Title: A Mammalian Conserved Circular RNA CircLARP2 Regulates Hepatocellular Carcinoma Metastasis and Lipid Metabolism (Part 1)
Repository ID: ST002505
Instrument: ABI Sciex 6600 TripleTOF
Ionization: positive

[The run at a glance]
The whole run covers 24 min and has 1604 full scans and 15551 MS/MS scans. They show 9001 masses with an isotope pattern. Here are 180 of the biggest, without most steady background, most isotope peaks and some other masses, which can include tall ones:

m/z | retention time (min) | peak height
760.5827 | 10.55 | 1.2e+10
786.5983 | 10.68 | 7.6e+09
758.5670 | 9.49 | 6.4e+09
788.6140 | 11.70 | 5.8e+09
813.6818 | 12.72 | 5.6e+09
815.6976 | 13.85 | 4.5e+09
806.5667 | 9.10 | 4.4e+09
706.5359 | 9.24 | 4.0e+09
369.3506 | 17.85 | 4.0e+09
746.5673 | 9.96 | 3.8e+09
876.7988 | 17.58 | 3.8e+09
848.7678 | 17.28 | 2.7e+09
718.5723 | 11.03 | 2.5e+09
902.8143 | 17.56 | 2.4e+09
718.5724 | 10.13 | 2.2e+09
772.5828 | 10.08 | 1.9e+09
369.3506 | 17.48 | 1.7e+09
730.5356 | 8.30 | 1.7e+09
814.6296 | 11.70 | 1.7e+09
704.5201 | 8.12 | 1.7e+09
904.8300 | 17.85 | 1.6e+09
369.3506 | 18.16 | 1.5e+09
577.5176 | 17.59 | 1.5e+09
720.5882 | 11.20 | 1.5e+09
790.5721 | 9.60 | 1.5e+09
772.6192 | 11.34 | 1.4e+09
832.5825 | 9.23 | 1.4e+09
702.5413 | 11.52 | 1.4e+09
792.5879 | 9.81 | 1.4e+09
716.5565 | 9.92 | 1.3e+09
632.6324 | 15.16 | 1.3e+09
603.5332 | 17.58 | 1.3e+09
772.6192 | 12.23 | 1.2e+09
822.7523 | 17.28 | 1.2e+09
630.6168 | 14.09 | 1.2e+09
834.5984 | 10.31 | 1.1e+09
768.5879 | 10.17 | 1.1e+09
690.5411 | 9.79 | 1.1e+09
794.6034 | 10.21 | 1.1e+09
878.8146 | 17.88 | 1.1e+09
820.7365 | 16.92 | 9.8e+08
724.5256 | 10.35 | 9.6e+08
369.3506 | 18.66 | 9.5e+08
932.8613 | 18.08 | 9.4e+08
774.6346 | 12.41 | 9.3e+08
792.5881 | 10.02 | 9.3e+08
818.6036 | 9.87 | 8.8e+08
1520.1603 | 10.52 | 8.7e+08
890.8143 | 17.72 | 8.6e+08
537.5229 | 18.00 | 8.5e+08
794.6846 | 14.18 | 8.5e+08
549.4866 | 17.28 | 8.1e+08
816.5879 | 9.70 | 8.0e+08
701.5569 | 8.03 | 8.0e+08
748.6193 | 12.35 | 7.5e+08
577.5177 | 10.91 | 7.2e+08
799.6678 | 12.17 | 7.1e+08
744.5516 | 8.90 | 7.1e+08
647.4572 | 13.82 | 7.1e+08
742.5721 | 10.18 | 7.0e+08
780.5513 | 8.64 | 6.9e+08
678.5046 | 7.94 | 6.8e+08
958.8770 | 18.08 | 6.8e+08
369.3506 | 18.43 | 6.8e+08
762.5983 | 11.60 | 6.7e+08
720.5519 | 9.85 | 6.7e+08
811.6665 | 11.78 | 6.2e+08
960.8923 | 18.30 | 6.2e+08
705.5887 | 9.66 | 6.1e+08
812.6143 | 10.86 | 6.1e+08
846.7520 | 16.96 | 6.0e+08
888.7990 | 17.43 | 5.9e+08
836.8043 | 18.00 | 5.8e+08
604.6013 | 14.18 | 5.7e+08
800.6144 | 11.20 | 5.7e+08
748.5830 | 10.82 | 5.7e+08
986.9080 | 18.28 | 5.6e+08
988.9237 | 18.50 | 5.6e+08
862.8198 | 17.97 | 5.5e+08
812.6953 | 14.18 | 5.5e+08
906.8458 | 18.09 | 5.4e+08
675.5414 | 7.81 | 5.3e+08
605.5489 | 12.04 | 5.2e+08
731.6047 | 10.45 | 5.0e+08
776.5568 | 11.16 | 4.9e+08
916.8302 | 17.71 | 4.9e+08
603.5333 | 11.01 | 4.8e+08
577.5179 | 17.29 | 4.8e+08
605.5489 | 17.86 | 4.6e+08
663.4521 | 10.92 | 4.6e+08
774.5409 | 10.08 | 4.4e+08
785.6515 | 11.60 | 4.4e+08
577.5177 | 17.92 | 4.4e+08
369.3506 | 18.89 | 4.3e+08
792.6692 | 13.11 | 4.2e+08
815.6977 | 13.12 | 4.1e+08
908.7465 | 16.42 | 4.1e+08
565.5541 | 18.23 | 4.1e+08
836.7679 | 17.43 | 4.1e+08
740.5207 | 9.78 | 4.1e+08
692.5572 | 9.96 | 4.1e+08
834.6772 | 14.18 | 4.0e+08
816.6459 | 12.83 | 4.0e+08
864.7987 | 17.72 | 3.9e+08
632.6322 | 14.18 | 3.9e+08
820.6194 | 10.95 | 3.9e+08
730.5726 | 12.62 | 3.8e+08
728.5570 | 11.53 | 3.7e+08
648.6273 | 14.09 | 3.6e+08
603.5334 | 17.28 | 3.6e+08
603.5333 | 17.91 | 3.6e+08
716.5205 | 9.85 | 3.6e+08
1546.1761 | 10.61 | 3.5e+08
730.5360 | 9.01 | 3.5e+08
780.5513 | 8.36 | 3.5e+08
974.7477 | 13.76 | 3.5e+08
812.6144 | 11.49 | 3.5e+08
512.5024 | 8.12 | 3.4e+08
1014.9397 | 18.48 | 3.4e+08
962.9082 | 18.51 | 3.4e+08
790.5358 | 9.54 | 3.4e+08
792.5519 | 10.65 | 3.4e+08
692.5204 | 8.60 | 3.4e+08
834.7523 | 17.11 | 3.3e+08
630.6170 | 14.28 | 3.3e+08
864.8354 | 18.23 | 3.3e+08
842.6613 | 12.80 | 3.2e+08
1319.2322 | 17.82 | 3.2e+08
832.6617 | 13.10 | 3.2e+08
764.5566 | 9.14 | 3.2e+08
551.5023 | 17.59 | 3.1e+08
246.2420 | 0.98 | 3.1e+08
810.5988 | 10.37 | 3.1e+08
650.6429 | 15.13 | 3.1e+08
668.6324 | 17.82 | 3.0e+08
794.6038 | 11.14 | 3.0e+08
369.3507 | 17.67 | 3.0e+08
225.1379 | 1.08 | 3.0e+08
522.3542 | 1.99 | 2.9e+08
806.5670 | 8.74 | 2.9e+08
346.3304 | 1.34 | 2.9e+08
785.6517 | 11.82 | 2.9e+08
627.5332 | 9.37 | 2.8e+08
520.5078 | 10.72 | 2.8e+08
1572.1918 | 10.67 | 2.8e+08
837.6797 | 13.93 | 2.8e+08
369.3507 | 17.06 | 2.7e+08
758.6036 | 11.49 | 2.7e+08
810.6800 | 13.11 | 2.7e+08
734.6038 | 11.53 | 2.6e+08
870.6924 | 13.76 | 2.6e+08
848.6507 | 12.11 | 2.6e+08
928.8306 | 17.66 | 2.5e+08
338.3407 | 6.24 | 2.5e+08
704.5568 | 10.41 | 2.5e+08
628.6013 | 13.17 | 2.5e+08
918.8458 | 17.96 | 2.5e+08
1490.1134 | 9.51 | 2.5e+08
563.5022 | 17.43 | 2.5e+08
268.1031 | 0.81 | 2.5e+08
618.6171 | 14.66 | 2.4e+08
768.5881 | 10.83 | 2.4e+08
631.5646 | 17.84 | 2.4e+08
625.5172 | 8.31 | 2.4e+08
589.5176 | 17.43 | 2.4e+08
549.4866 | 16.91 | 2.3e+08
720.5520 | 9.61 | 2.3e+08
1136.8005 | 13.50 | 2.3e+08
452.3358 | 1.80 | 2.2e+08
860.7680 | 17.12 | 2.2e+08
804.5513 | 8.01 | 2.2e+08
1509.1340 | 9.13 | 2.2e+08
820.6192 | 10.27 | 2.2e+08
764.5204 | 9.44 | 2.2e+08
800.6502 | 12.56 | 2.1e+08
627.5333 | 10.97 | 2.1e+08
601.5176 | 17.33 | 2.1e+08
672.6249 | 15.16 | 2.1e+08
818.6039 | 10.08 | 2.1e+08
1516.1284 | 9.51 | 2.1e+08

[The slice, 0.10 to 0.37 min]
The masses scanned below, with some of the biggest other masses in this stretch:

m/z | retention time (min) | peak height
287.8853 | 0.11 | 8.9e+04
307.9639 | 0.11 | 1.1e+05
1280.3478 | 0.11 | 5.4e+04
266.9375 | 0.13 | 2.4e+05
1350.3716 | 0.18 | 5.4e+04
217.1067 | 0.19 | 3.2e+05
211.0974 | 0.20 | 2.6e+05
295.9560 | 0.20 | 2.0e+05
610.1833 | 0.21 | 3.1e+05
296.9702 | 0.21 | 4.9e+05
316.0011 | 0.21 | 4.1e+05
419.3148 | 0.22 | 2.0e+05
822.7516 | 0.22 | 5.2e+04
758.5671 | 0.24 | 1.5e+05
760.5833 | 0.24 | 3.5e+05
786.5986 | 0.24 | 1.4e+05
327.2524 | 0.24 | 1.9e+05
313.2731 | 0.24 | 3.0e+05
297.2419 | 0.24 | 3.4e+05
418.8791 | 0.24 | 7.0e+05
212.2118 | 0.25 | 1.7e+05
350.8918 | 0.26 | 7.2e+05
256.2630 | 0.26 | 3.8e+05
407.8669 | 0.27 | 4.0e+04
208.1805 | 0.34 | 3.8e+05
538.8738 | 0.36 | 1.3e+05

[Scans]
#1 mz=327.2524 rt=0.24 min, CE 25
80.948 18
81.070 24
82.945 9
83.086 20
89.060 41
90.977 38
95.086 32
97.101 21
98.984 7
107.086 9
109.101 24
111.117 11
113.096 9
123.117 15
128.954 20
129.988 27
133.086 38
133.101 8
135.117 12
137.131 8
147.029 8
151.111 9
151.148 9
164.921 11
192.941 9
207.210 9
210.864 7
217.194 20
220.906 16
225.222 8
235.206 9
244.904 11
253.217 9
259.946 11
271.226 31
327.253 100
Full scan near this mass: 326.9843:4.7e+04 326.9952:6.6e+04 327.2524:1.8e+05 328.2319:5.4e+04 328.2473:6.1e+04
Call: Best ion formula, uncertain: C19H35O4+. Estimated probability 0.53.
Peaks:
  327.253: precursor
  271.226: C16H31O3+ loss of C3H4O
  253.217: C16H29O2+ loss of C3H6O2
  235.206: C16H27O+ loss of C3H8O3
  225.222: C15H29O+
  207.210: C15H27+
  151.148: C11H19+
  151.111: C10H15O+
  135.117: C10H15+
  133.101: C10H13+
  123.117: C9H15+
  113.096: C7H13O+
  111.117: C8H15+
  109.101: C8H13+
  107.086: C8H11+
  97.101: C7H13+
  95.086: C7H11+
  83.086: C6H11+
  81.070: C6H9+

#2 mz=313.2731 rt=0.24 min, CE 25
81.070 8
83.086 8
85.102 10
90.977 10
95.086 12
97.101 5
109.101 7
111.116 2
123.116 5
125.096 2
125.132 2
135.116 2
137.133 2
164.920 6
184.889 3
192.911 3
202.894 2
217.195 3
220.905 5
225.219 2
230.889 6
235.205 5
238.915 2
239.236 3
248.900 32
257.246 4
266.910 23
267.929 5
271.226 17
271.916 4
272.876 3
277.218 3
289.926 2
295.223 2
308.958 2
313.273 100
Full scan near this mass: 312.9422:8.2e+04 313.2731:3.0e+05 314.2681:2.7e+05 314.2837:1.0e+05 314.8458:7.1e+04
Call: Best ion formula, uncertain: C19H37O3+. The call may need more than this one scan.

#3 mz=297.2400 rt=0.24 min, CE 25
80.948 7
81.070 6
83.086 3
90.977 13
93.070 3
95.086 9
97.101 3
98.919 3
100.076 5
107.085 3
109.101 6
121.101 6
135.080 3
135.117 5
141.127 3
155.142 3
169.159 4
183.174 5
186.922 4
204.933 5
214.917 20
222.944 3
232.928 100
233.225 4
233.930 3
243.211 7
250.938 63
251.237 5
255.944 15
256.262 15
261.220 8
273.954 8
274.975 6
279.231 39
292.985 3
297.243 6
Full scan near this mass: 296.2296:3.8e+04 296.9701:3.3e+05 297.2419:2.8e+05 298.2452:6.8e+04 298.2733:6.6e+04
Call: Losses from the precursor: H2O to 279.231. Low-mass fragments fit 95.086 C7H11+, 81.070 C6H9+. The spectrum may be mixed.

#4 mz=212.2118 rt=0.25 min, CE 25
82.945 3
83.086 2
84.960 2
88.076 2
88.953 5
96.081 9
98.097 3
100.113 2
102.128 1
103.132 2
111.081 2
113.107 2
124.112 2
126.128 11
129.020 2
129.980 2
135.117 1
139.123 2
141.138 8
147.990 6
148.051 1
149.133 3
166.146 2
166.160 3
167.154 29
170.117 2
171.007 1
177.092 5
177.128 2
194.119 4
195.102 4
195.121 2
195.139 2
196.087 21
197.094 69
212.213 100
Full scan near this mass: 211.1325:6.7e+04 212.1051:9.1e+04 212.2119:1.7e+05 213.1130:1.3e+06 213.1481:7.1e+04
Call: Best ion formula, uncertain: C12H26N3+. The call may need more than this one scan. The spectrum may be mixed.

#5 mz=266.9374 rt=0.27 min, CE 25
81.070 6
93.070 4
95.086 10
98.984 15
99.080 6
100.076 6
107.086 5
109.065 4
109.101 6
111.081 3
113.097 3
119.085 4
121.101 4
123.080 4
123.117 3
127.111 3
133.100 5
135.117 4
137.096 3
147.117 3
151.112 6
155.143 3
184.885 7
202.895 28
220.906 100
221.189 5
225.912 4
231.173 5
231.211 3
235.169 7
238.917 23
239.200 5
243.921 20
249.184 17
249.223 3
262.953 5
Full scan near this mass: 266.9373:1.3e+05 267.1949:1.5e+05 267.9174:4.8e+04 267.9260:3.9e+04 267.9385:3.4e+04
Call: Likely inorganic or metal-containing ion. A better scan would help confirm this. Estimated probability 0.78. The spectrum may be mixed.

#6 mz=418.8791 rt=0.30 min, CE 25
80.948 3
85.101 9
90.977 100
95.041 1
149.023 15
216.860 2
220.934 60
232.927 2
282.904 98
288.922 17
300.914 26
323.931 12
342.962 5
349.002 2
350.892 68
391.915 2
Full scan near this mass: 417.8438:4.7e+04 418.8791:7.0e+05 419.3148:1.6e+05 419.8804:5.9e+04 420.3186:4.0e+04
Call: Likely inorganic or metal-containing ion. Estimated probability 0.80.

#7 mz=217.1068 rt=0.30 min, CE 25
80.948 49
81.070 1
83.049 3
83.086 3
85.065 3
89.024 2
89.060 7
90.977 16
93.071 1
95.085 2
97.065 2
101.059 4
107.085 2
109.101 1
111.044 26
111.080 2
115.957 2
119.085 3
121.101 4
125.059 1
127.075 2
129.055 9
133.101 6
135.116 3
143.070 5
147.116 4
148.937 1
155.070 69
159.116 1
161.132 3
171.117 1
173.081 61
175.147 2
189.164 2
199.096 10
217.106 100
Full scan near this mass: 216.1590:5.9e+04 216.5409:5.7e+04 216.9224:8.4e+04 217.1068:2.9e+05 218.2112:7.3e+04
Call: C10H17O5+; most likely C10H16O5 as [M+H]+. No structure assigned. Estimated probability 0.79.
Peaks:
  217.106: precursor
  199.096: C10H15O4+ loss of H2O
  173.081: C8H13O4+ loss of C2H4O
  155.070: C8H11O3+ loss of C2H6O2
  143.070: C7H11O3+ loss of C3H6O2
  129.055: C6H9O3+ loss of C4H8O2
  121.101: C9H13+ loss of CH4O5
  119.085: C9H11+
  111.044: C6H7O2+
  101.059: C5H9O2+
  89.060: C4H9O2+
  85.065: C5H9O+
  83.049: C5H7O+
Candidates, with the chance of each:
  0.29 Lactone G (AA-DEG), O=C1CCCCC(=O)OCCOCCO1 as [M+H]+
  0.05 bis(2-hydroxyethyl) hexanedioate, O=C(CCCCC(=O)OCCO)OCCO as [M+H-H2O]+
  0.66 something else

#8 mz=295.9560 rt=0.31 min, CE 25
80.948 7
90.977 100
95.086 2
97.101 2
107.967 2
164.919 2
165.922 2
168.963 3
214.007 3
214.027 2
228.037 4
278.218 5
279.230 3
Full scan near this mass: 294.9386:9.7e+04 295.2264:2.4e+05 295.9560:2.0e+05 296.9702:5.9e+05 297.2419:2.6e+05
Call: Likely inorganic or metal-containing ion. Estimated probability 0.80.

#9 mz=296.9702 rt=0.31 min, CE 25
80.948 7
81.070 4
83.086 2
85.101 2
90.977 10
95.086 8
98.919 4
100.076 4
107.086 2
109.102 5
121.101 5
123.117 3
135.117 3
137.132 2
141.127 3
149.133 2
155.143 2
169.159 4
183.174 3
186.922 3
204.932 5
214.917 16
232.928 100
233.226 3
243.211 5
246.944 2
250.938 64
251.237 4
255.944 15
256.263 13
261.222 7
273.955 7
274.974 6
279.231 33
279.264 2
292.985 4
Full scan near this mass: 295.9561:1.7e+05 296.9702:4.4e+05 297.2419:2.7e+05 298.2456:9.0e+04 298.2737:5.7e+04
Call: Low-mass fragments fit 95.086 C7H11+.

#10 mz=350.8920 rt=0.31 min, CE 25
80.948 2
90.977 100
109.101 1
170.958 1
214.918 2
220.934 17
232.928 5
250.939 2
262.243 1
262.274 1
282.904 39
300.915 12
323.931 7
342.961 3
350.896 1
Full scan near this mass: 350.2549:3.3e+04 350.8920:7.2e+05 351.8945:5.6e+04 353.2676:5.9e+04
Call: Likely inorganic or metal-containing ion. Estimated probability 0.80.

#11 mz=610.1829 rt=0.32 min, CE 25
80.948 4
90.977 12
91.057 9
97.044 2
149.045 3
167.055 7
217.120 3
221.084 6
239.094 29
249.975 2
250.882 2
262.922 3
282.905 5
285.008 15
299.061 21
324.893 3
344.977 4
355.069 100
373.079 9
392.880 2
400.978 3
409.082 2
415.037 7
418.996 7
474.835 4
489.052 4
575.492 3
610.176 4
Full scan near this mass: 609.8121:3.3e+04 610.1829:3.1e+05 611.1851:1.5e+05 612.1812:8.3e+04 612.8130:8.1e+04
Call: Likely siloxane background ion. Estimated probability 0.95.

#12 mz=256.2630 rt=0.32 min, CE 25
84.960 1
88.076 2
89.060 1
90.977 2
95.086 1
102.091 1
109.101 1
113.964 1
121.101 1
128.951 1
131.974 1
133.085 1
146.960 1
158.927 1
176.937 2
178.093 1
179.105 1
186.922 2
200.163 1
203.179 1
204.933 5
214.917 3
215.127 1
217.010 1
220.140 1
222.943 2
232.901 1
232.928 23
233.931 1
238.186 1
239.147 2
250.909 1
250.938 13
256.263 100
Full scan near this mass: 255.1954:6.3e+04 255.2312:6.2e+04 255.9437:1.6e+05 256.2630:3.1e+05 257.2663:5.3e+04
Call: Ion formula C16H34NO+; adduct and structure open. Another ion of the same compound would help confirm this.

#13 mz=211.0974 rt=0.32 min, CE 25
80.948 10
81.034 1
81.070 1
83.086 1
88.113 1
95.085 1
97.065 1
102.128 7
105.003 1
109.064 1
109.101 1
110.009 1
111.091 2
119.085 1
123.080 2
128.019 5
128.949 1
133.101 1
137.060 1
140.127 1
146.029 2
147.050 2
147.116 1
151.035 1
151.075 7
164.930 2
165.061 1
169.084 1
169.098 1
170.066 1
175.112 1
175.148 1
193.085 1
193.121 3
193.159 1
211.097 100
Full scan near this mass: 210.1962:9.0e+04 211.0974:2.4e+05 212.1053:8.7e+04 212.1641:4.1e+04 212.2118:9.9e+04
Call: Best ion formula, uncertain: C11H15O4+.

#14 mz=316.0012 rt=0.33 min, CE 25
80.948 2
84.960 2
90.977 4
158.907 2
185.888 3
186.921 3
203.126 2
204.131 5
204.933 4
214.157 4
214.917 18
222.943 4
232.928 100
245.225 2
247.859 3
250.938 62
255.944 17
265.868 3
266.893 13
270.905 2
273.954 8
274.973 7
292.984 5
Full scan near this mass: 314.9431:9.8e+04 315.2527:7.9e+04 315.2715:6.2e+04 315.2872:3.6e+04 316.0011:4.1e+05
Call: Likely inorganic or metal-containing ion. Estimated probability 0.80.

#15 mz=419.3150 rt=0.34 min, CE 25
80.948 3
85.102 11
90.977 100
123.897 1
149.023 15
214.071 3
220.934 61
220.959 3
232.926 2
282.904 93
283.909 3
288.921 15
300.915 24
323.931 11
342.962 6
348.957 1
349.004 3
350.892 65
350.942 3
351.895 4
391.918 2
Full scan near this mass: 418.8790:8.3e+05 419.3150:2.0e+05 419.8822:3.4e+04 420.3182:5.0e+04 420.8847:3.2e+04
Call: Ion formula C26H43O4+; adduct and structure open. Some main peaks are unassigned, so the spectrum may be mixed. The spectrum may be mixed.

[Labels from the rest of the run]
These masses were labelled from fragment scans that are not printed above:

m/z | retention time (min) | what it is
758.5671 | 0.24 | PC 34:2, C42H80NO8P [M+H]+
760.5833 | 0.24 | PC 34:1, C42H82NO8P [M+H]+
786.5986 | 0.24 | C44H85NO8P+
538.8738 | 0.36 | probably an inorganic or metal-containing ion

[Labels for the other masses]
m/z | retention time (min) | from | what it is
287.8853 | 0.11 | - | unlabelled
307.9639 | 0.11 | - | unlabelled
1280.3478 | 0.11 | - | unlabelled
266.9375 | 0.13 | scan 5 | probably an inorganic or metal-containing ion
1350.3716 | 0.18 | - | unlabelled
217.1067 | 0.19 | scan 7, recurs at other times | probably C10H16O5 [M+H]+ (perhaps background, or a peak's tail)
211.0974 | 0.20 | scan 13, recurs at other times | tentatively C11H15O4+ (perhaps background, or a peak's tail)
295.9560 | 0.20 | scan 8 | probably an inorganic or metal-containing ion
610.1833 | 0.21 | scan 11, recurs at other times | probably a siloxane background ion (perhaps background, or a peak's tail)
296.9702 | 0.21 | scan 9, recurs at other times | unlabelled (perhaps background, or a peak's tail)
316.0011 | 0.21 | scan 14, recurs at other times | probably an inorganic or metal-containing ion (perhaps background, or a peak's tail)
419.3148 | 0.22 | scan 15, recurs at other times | probably C26H43O4+ (the spectrum may be mixed) (perhaps background, or a peak's tail)
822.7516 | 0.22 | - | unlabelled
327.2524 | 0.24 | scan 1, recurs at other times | tentatively C19H35O4+ (perhaps background, or a peak's tail)
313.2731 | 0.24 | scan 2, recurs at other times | tentatively C19H37O3+ (perhaps background, or a peak's tail)
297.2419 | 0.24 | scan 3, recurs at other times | unlabelled (perhaps background, or a peak's tail)
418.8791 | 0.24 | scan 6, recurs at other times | probably an inorganic or metal-containing ion (perhaps background, or a peak's tail)
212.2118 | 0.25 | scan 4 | tentatively C12H26N3+ (the spectrum may be mixed)
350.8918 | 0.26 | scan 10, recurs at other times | probably an inorganic or metal-containing ion (perhaps background, or a peak's tail)
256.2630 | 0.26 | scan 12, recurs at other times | probably C16H34NO+ (perhaps background, or a peak's tail)
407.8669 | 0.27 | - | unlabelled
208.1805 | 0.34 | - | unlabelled